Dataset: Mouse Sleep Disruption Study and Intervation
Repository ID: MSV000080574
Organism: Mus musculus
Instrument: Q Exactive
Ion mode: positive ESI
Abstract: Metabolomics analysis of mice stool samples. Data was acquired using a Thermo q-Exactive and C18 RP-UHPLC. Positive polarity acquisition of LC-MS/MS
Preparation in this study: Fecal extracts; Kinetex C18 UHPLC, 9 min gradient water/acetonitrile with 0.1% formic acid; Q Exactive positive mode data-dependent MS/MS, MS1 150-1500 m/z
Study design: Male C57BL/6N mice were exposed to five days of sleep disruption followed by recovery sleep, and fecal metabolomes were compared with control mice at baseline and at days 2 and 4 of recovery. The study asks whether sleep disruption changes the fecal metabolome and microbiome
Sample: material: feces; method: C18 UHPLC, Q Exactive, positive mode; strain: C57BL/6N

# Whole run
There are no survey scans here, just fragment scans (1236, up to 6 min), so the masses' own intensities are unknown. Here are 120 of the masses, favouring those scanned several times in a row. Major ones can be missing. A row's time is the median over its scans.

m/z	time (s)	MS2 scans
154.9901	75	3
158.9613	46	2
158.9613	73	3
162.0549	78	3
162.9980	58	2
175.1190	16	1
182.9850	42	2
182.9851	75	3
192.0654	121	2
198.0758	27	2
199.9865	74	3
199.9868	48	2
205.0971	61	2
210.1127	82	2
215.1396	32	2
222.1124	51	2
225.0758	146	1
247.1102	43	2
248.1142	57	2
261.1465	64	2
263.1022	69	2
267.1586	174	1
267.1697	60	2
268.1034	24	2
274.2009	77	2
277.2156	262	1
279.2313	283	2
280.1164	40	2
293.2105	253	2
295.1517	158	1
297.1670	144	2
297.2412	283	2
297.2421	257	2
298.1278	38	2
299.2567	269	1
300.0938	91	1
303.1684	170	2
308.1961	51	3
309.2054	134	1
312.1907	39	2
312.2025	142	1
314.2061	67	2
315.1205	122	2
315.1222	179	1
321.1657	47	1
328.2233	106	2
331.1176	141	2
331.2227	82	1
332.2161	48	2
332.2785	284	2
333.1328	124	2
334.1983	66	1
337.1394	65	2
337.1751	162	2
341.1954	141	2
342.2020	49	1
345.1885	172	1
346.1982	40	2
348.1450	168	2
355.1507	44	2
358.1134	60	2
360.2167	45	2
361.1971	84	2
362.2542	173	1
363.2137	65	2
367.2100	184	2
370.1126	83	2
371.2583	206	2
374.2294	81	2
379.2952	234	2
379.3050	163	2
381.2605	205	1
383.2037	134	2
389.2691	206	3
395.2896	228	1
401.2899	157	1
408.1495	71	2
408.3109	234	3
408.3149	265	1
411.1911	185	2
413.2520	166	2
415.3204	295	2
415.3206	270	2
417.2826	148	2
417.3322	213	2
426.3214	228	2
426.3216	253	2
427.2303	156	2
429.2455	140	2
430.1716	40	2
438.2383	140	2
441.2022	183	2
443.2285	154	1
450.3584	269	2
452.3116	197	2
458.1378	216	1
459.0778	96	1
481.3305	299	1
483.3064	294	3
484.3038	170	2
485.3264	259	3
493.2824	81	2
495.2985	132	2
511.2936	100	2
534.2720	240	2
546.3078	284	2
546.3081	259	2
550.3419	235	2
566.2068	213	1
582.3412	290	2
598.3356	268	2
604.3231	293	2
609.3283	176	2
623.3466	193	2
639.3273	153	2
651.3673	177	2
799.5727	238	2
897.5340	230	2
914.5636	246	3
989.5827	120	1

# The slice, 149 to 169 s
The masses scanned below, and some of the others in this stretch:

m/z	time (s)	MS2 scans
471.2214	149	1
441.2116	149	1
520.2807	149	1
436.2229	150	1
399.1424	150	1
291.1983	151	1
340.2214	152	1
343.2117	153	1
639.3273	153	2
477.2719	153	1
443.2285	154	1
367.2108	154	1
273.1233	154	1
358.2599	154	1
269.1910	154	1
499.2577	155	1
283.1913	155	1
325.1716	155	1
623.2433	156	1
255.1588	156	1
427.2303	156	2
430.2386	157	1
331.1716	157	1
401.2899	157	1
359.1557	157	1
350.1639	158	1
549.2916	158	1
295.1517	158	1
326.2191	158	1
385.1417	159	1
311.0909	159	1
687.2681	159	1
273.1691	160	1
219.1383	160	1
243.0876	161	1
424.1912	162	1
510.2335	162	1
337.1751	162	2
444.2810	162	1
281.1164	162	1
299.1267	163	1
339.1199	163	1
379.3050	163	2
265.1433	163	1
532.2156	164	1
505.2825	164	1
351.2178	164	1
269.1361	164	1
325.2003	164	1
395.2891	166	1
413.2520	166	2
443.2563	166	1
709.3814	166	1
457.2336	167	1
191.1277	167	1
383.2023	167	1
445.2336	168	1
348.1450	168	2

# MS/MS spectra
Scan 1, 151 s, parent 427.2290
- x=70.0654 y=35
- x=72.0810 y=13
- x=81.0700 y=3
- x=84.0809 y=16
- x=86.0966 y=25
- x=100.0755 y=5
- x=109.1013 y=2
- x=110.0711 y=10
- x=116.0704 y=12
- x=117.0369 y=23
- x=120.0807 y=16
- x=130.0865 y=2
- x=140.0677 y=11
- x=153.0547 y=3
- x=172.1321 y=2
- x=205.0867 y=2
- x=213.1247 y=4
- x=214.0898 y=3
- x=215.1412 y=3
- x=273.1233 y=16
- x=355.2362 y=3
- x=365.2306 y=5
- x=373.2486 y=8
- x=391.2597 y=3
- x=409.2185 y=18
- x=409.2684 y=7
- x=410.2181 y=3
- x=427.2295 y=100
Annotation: Mass differences fit H2O to 409.2185. Small ions: 130.0865 C6H12NO2+, 120.0807 C8H10N+, 116.0704 C5H10NO2+, 109.1013 C8H13+, 86.0966 C5H12N+, 84.0809 C5H10N+, 81.0700 C6H9+, 72.0810 C4H10N+, 70.0654 C4H8N+. No formula scored well. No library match.

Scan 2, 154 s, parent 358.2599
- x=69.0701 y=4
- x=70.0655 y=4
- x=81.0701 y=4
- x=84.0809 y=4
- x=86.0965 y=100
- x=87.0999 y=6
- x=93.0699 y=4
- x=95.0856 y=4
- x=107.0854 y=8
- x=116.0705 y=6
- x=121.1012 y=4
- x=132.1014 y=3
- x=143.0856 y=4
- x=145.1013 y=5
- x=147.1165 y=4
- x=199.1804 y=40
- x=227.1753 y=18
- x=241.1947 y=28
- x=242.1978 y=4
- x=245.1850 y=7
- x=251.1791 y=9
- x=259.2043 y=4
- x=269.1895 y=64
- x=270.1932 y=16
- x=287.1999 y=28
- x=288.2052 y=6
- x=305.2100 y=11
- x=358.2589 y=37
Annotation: Small ions: 116.0705 C5H10NO2+, 107.0854 C8H11+, 86.0965 C5H12N+. No formula scored well. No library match.

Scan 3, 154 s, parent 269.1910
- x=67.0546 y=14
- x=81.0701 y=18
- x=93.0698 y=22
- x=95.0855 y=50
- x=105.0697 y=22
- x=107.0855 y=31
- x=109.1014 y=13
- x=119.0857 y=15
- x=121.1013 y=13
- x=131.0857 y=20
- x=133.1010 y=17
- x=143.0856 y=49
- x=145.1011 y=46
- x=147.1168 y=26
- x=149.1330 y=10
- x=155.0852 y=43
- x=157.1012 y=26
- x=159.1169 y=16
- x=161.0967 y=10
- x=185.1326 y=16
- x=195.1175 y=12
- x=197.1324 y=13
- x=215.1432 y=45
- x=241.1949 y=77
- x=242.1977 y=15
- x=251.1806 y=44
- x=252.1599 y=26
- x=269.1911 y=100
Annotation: The ion is C19H25O+.
Fragment ions:
269.1911 = precursor
251.1806 = C19H23+ loss of H2O
241.1949 = C18H25+ loss of CO
215.1432 = C15H19O+ loss of C4H6
197.1324 = C15H17+ loss of C4H8O
195.1175 = C15H15+ loss of C4H10O
185.1326 = C14H17+ loss of C5H8O
161.0967 = C11H13O+
159.1169 = C12H15+
157.1012 = C12H13+
155.0852 = C12H11+
149.1330 = C11H17+
147.1168 = C11H15+
145.1011 = C11H13+
143.0856 = C11H11+
133.1010 = C10H13+
131.0857 = C10H11+
121.1013 = C9H13+
119.0857 = C9H11+
109.1014 = C8H13+
107.0855 = C8H11+
105.0697 = C8H9+
95.0855 = C7H11+
93.0698 = C7H9+
81.0701 = C6H9+
67.0546 = C5H7+

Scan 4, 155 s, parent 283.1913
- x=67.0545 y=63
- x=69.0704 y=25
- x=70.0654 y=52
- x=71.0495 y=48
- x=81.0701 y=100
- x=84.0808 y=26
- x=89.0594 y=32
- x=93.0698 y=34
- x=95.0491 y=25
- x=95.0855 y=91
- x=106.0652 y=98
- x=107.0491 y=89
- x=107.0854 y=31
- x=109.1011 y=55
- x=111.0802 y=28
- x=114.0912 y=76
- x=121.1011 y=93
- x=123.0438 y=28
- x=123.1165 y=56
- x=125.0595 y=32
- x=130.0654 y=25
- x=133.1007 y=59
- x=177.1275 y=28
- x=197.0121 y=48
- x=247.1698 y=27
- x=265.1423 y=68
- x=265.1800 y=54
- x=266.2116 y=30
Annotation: Mass differences fit H2O to 265.1800, 2 H2O to 247.1698. Small ions: 133.1007 C10H13+, 130.0654 C9H8N+, 123.1165 C9H15+, 121.1011 C9H13+, 109.1011 C8H13+, 107.0854 C8H11+, 106.0652 C7H8N+, 95.0855 C7H11+, 93.0698 C7H9+, 89.0594 C4H9O2+, 84.0808 C5H10N+, 81.0701 C6H9+, 71.0495 C4H7O+, 70.0654 C4H8N+, 69.0704 C5H9+, 67.0545 C5H7+. No formula scored well. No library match.

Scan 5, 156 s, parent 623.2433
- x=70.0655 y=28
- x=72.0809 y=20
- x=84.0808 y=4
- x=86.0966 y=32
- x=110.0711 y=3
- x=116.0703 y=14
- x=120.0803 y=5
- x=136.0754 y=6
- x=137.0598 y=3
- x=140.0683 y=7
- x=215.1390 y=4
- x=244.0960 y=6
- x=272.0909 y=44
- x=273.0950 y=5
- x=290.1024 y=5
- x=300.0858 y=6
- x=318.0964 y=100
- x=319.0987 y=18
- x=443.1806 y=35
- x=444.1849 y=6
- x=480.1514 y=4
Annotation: Mass differences fit C6H12O6 to 443.1806. Small ions: 116.0703 C5H10NO2+, 86.0966 C5H12N+, 72.0809 C4H10N+, 70.0655 C4H8N+. No formula scored well. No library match.

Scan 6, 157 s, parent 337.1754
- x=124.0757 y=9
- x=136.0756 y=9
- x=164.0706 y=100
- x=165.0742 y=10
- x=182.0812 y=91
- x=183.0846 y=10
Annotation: Ion C17H25N2O5+, likely [M+H]+ of C17H24N2O5; structure open. This scan alone may not settle the call.
Fragment ions:
182.0812 = C9H12NO3+
164.0706 = C9H10NO2+
136.0756 = C8H10NO+
124.0757 = C7H10NO+

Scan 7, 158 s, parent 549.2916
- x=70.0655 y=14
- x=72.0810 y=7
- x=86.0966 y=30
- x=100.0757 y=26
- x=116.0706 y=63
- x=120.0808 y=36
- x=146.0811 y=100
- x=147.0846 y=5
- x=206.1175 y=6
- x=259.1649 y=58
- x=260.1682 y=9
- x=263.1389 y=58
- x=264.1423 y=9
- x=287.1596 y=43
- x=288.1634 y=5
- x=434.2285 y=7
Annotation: Ion C27H41N4O8+, likely [M+H]+ of C27H40N4O8; structure open. Class: Carboxylic acids and derivatives.
Fragment ions:
434.2285 = C22H32N3O6+
287.1596 = C13H23N2O5+
263.1389 = C14H19N2O3+
259.1649 = C12H23N2O4+
206.1175 = C12H16NO2+
146.0811 = C6H12NO3+
120.0808 = C8H10N+
116.0706 = C5H10NO2+
100.0757 = C5H10NO+
86.0966 = C5H12N+
72.0810 = C4H10N+
70.0655 = C4H8N+

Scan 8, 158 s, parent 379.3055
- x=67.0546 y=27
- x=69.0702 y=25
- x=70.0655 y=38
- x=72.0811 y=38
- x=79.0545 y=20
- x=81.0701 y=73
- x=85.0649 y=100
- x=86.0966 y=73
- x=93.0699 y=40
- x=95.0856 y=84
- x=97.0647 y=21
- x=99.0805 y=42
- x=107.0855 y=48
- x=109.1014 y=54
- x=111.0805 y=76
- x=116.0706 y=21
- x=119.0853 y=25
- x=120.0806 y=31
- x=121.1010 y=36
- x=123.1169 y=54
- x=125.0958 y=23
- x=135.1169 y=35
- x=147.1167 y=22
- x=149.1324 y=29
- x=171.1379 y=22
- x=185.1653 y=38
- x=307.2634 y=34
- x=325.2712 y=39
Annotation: Small ions: 149.1324 C11H17+, 147.1167 C11H15+, 135.1169 C10H15+, 123.1169 C9H15+, 121.1010 C9H13+, 120.0806 C8H10N+, 119.0853 C9H11+, 116.0706 C5H10NO2+, 109.1014 C8H13+, 107.0855 C8H11+, 95.0856 C7H11+, 93.0699 C7H9+, 86.0966 C5H12N+, 81.0701 C6H9+, 79.0545 C6H7+, 72.0811 C4H10N+, 70.0655 C4H8N+, 69.0702 C5H9+, 67.0546 C5H7+. Ranked ion formulas (unconfirmed): C21H39N4O2+, score 0.15. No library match.

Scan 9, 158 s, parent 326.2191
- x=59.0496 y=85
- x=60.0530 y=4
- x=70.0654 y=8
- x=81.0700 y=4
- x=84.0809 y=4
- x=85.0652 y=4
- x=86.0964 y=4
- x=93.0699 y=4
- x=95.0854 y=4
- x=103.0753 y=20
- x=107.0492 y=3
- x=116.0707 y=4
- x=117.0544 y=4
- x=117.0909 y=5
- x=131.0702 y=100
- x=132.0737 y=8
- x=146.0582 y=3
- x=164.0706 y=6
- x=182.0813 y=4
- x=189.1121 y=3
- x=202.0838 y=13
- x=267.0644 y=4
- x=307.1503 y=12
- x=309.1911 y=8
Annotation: Ion C14H32NO7+, likely [M+NH4]+ of C14H28O7; structure open.
Fragment ions:
309.1911 = C14H29O7+ loss of NH3
164.0706 = C9H10NO2+
131.0702 = C6H11O3+
117.0909 = C6H13O2+
117.0544 = C5H9O3+
103.0753 = C5H11O2+
95.0854 = C7H11+
85.0652 = C5H9O+
81.0700 = C6H9+
59.0496 = C3H7O+

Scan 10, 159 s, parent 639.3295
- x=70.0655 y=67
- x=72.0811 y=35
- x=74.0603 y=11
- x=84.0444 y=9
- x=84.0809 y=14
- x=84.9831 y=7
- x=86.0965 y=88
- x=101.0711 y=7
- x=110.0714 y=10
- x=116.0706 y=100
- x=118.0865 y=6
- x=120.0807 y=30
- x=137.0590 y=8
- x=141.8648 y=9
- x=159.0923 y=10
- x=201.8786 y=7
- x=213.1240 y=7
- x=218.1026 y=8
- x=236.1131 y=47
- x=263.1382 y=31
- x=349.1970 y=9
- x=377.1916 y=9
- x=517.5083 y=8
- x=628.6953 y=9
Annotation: Small ions: 120.0807 C8H10N+, 118.0865 C5H12NO2+, 116.0706 C5H10NO2+, 101.0711 C4H9N2O+, 86.0965 C5H12N+, 84.0809 C5H10N+, 84.0444 C4H6NO+, 74.0603 C3H8NO+, 72.0811 C4H10N+, 70.0655 C4H8N+. No formula scored well. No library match.

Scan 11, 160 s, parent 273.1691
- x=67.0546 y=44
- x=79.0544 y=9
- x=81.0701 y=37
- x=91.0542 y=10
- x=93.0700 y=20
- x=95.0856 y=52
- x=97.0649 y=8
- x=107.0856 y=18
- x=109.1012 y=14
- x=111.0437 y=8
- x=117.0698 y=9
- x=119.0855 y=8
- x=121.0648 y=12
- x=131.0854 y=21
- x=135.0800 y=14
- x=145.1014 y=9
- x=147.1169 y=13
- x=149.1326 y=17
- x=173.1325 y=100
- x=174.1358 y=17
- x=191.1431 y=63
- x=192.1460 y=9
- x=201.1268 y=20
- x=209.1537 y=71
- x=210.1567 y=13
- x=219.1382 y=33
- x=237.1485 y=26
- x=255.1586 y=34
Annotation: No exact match. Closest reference: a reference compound, O=C(O)CCCCCCCCCCC(=O)CCCCC(=O)O ([M+H]+ 315.2166), shifted by -42.0470 (-C3H6). Formula C14H24O5, [M+H]+. Treat the relationship as a lead only.
Fragment ions:
255.1586 = C14H23O4+ loss of H2O
237.1485 = C14H21O3+ loss of 2 H2O
219.1382 = C14H19O2+ loss of 3 H2O
209.1537 = C13H21O2+ loss of CH2O2 + H2O
201.1268 = C14H17O+
191.1431 = C13H19O+
173.1325 = C13H17+
149.1326 = C11H17+
147.1169 = C11H15+
145.1014 = C11H13+
135.0800 = C9H11O+
131.0854 = C10H11+
121.0648 = C8H9O+
119.0855 = C9H11+
117.0698 = C9H9+
109.1012 = C8H13+
107.0856 = C8H11+
97.0649 = C6H9O+
95.0856 = C7H11+
93.0700 = C7H9+
91.0542 = C7H7+
81.0701 = C6H9+
79.0544 = C6H7+
67.0546 = C5H7+

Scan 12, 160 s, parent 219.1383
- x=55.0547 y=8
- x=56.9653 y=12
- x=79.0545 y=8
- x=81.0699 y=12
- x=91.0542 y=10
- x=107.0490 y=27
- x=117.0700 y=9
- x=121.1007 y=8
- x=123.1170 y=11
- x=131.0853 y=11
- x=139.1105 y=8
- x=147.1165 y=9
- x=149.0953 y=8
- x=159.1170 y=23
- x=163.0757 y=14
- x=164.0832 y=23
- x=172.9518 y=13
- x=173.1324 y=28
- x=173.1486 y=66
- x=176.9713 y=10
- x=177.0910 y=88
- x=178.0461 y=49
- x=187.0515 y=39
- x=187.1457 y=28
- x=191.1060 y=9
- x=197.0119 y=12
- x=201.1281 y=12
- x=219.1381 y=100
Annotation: The ion is C14H19O2+.
Fragment ions:
219.1381 = precursor
201.1281 = C14H17O+ loss of H2O
191.1060 = C12H15O2+ loss of C2H4
177.0910 = C11H13O2+ loss of C3H6
173.1324 = C13H17+ loss of CH2O2
164.0832 = C10H12O2+•
163.0757 = C10H11O2+ loss of C4H8
159.1170 = C12H15+ loss of C2H4O2
149.0953 = C10H13O+ loss of C4H6O
147.1165 = C11H15+ loss of C3H4O2
131.0853 = C10H11+ loss of C4H8O2
123.1170 = C9H15+ loss of C5H4O2
121.1007 = C9H13+ loss of C5H6O2
117.0700 = C9H9+
107.0490 = C7H7O+
91.0542 = C7H7+
81.0699 = C6H9+
79.0545 = C6H7+
55.0547 = C4H7+

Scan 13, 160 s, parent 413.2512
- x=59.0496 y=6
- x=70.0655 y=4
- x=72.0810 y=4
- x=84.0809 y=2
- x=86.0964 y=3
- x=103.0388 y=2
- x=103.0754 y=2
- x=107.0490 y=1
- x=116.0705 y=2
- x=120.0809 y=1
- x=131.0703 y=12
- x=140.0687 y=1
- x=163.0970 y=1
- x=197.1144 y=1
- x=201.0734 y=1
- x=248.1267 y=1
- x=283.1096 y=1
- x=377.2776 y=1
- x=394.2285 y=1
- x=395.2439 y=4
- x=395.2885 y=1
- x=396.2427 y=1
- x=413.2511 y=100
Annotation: Small ions: 120.0809 C8H10N+, 116.0705 C5H10NO2+, 103.0388 C4H7O3+, 86.0964 C5H12N+, 84.0809 C5H10N+, 72.0810 C4H10N+, 70.0655 C4H8N+, 59.0496 C3H7O+. No formula scored well. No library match.

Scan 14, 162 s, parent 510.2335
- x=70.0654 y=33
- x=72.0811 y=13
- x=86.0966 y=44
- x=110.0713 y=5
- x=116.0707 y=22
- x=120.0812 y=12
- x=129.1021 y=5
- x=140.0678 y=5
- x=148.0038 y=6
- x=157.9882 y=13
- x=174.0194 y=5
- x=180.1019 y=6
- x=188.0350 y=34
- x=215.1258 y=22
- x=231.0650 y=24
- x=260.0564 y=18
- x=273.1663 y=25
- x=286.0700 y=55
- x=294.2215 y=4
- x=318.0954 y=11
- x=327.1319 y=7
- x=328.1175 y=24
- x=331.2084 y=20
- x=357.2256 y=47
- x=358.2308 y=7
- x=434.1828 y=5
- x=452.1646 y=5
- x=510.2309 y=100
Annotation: Small ions: 120.0812 C8H10N+, 116.0707 C5H10NO2+, 86.0966 C5H12N+, 72.0811 C4H10N+, 70.0654 C4H8N+. No formula scored well. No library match.

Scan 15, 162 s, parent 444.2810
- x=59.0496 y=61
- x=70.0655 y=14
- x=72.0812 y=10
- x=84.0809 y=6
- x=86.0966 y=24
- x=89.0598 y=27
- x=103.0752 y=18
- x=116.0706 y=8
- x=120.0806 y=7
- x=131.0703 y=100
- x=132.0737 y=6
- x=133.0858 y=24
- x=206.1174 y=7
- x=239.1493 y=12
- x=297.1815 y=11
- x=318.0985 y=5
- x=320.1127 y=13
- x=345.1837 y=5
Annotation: Tentative composition C19H42NO10+. This scan alone may not settle the call.
Fragment ions:
239.1493 = C10H23O6+
206.1174 = C12H16NO2+
133.0858 = C6H13O3+
131.0703 = C6H11O3+
103.0752 = C5H11O2+
89.0598 = C4H9O2+
59.0496 = C3H7O+

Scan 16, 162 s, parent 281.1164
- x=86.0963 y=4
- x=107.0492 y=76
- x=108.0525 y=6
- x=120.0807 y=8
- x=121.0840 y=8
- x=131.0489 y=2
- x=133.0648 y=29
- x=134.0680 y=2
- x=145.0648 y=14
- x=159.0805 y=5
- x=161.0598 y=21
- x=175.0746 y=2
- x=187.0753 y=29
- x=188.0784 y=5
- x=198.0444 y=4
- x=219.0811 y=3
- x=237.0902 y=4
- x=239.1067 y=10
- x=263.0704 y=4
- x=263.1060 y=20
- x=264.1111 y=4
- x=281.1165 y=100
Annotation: Mass differences fit H2O to 263.1060, C2H2O to 239.1067. Small ions: 120.0807 C8H10N+. Ranked ion formulas (unconfirmed): C13H18ClN4O+, score 0.23. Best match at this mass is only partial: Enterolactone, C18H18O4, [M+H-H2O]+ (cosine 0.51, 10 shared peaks). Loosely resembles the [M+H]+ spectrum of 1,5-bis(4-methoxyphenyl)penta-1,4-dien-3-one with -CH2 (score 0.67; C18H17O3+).

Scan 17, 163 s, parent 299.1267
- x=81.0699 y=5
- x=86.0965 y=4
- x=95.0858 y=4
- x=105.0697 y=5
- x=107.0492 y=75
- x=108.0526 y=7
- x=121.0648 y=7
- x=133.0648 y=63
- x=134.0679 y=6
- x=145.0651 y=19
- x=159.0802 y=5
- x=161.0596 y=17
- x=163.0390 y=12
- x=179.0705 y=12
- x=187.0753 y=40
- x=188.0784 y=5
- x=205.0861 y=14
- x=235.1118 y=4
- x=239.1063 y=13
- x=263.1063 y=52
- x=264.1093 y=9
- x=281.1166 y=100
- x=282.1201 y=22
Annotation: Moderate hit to Enterolactone, O=C1OCC(Cc2cccc(O)c2)C1Cc1cccc(O)c1; C18H18O4 as [M+H]+. The formula is firmer than the structure. Compound class: Furanoid lignans.
Fragment ions:
281.1166 = C18H17O3+ loss of H2O
263.1063 = C18H15O2+ loss of 2 H2O
239.1063 = C16H15O2+ loss of C2H4O2
235.1118 = C17H15O+ loss of CH2O2 + H2O
205.0861 = C12H13O3+ loss of C6H6O
187.0753 = C12H11O2+
179.0705 = C10H11O3+
161.0596 = C10H9O2+
159.0802 = C11H11O+
145.0651 = C10H9O+
133.0648 = C9H9O+
107.0492 = C7H7O+

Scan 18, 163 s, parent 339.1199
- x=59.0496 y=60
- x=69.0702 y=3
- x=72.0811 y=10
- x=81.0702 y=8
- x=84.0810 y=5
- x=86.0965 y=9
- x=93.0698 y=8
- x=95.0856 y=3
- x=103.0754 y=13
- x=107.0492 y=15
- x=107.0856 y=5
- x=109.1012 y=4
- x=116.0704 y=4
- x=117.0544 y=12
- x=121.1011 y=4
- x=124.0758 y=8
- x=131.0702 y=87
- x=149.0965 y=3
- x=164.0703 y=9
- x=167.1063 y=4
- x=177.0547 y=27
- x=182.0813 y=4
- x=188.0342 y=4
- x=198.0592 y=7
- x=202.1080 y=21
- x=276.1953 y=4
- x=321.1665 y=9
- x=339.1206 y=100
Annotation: Ion C18H20NaO5+, likely [M+Na]+ of C18H20O5; structure open. This ion alone may not settle the call.
Fragment ions:
339.1206 = precursor
177.0547 = C10H9O3+
167.1063 = C10H15O2+
131.0702 = C6H11O3+
121.1011 = C9H13+
117.0544 = C5H9O3+
109.1012 = C8H13+
107.0856 = C8H11+
107.0492 = C7H7O+
103.0754 = C5H11O2+
93.0698 = C7H9+
81.0702 = C6H9+
59.0496 = C3H7O+

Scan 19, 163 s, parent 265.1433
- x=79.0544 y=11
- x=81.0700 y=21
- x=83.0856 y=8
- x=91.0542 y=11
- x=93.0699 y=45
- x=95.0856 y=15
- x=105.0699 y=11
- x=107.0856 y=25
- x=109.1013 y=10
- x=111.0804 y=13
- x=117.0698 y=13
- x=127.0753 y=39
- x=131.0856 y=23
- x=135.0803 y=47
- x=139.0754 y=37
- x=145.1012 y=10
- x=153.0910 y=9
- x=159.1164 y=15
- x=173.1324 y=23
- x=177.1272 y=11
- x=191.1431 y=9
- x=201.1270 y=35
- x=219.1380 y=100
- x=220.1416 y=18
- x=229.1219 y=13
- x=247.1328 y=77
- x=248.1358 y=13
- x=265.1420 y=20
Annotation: Ion C15H21O4+, likely [M+H]+ of C15H20O4; structure open.
Fragment ions:
265.1420 = precursor
247.1328 = C15H19O3+ loss of H2O
229.1219 = C15H17O2+ loss of 2 H2O
219.1380 = C14H19O2+ loss of CH2O2
201.1270 = C14H17O+ loss of CH2O2 + H2O
191.1431 = C13H19O+ loss of C2H2O3
177.1272 = C12H17O+ loss of C3H4O3
173.1324 = C13H17+ loss of C2H4O4
159.1164 = C12H15+
153.0910 = C9H13O2+
145.1012 = C11H13+
139.0754 = C8H11O2+
135.0803 = C9H11O+
131.0856 = C10H11+
127.0753 = C7H11O2+
117.0698 = C9H9+
111.0804 = C7H11O+
109.1013 = C8H13+
107.0856 = C8H11+
105.0699 = C8H9+
95.0856 = C7H11+
93.0699 = C7H9+
91.0542 = C7H7+
83.0856 = C6H11+
81.0700 = C6H9+
79.0544 = C6H7+

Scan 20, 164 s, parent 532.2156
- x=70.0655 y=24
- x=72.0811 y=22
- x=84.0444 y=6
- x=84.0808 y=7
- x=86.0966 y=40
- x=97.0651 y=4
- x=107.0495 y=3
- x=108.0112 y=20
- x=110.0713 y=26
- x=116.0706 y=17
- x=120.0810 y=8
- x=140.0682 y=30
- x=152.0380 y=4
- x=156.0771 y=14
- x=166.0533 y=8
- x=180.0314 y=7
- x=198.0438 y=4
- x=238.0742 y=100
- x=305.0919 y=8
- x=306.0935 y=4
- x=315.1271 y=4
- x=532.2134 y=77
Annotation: Small ions: 120.0810 C8H10N+, 116.0706 C5H10NO2+, 86.0966 C5H12N+, 84.0808 C5H10N+, 84.0444 C4H6NO+, 72.0811 C4H10N+, 70.0655 C4H8N+. No formula scored well. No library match.

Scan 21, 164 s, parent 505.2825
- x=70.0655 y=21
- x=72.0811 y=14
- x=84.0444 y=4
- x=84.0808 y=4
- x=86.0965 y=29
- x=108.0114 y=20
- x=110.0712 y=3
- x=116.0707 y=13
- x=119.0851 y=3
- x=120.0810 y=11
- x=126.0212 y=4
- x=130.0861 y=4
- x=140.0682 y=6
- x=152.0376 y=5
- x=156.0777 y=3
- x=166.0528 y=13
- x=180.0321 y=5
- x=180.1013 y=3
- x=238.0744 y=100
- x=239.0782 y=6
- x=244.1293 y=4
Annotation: Small ions: 120.0810 C8H10N+, 116.0707 C5H10NO2+, 86.0965 C5H12N+, 72.0811 C4H10N+, 70.0655 C4H8N+. No formula scored well. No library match.

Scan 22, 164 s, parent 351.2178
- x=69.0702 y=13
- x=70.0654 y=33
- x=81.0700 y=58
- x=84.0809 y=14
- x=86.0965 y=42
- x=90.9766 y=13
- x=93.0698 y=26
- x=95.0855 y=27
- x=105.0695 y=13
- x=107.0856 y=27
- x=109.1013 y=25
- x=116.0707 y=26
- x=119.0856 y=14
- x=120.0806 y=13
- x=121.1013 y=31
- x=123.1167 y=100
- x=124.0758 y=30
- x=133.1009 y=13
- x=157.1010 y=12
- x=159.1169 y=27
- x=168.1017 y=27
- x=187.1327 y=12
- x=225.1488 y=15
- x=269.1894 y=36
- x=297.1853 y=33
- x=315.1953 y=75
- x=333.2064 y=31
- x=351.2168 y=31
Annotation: Mass differences fit H2O to 333.2064, 3 H2O to 297.1853. Small ions: 159.1169 C12H15+, 157.1010 C12H13+, 133.1009 C10H13+, 123.1167 C9H15+, 121.1013 C9H13+, 120.0806 C8H10N+, 119.0856 C9H11+, 116.0707 C5H10NO2+, 109.1013 C8H13+, 107.0856 C8H11+, 105.0695 C8H9+, 95.0855 C7H11+, 93.0698 C7H9+, 86.0965 C5H12N+, 84.0809 C5H10N+, 81.0700 C6H9+, 70.0654 C4H8N+, 69.0702 C5H9+. No formula scored well. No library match.

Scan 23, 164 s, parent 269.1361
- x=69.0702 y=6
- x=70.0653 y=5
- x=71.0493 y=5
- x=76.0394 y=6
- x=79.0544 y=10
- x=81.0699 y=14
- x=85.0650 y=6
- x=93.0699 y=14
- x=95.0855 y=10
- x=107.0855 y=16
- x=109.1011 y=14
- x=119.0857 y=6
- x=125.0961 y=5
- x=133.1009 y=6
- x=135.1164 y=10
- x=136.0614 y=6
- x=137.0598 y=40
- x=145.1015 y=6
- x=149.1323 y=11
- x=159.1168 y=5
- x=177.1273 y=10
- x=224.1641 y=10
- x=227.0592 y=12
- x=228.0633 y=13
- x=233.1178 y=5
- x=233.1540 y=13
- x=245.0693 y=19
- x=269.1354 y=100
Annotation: Small ions: 159.1168 C12H15+, 149.1323 C11H17+, 145.1015 C11H13+, 135.1164 C10H15+, 133.1009 C10H13+, 119.0857 C9H11+, 109.1011 C8H13+, 107.0855 C8H11+, 95.0855 C7H11+, 93.0699 C7H9+, 81.0699 C6H9+, 79.0544 C6H7+, 76.0394 C2H6NO2+, 70.0653 C4H8N+, 69.0702 C5H9+. No formula scored well. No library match.

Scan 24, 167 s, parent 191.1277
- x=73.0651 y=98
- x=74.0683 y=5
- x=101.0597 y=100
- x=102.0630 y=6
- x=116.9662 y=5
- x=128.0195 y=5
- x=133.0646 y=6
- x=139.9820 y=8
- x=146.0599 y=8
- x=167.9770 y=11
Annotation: Ion C9H19O4+, likely [M+H]+ of C9H18O4; structure open.
Ranked candidates for C9H18O4 [M+H]+:
43% 1-(1-methoxypropan-2-yloxy)propan-2-yl acetate, COCC(C)OCC(C)OC(C)=O
6% 2-(1-methoxypropan-2-yloxy)propyl acetate, COCC(C)OC(C)COC(C)=O
4% 2-(2-methoxypropoxy)propyl acetate, COC(C)COC(C)COC(C)=O
47% something else
Fragment ions:
101.0597 = C5H9O2+ loss of C4H10O2
73.0651 = C4H9O+

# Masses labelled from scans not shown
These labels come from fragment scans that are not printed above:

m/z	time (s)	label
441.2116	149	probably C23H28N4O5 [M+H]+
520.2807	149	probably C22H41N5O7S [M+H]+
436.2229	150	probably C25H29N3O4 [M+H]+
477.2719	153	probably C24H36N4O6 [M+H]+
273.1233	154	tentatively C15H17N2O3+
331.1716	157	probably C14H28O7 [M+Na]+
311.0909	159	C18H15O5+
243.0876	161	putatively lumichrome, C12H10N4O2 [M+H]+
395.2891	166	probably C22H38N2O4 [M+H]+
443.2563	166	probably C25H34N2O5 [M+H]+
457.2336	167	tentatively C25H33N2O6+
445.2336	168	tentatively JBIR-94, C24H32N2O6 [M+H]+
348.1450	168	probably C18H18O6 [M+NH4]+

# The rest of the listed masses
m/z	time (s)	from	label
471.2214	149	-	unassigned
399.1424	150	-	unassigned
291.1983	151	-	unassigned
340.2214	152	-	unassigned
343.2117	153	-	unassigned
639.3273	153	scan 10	unassigned
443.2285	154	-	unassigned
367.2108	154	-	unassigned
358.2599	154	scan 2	unassigned
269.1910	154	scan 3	C19H25O+
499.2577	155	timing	probably [M+Na]+ of the molecule that gives 477.2719 (C24H36N4O6)
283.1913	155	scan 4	unassigned
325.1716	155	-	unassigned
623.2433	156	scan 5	unassigned
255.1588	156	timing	probably [M+H-H2O]+ of the molecule that gives 273.1691 (C14H24O5)
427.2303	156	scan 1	unassigned
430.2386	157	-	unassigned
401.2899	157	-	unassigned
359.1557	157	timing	probably [M+Na]+ of the molecule that gives 337.1751 (C17H24N2O5)
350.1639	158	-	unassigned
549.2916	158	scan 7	probably C27H40N4O8 [M+H]+
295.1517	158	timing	probably [M+Na]+ of the molecule that gives 273.1691 (C14H24O5)
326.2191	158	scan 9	probably C14H28O7 [M+NH4]+
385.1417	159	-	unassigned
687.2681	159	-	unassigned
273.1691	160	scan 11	probably C14H24O5 [M+H]+
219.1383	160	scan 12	C14H19O2+
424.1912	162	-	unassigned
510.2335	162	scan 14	unassigned
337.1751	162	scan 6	probably C17H24N2O5 [M+H]+
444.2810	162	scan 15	tentatively C19H42NO10+
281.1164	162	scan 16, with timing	probably [M+H-H2O]+ of the molecule that gives 299.1267 (tentatively Enterolactone or an isomer)
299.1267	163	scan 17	tentatively Enterolactone or an isomer, C18H18O4 [M+H]+
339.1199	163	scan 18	probably C18H20O5 [M+Na]+
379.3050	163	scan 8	unassigned
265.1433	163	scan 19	probably C15H20O4 [M+H]+
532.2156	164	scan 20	unassigned
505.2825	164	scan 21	unassigned
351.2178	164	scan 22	unassigned
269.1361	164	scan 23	unassigned
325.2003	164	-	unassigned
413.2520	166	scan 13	unassigned
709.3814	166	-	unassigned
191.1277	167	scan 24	probably C9H18O4 [M+H]+
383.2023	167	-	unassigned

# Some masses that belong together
- At 153 s, 2 masses probably come from one molecule, C24H36N4O6: 477.2719 [M+H]+ and 499.2577 [M+Na]+.
- At 160 s, 3 masses probably come from one molecule, C14H24O5: 273.1691 [M+H]+, 295.1517 [M+Na]+ and 255.1588 [M+H-H2O]+.
- At 162 s, 2 masses probably come from one molecule, C17H24N2O5: 337.1751 [M+H]+ and 359.1557 [M+Na]+.
- At 163 s, 2 masses probably come from one molecule, tentatively Enterolactone or an isomer (C18H18O4): 299.1267 [M+H]+ and 281.1164 [M+H-H2O]+.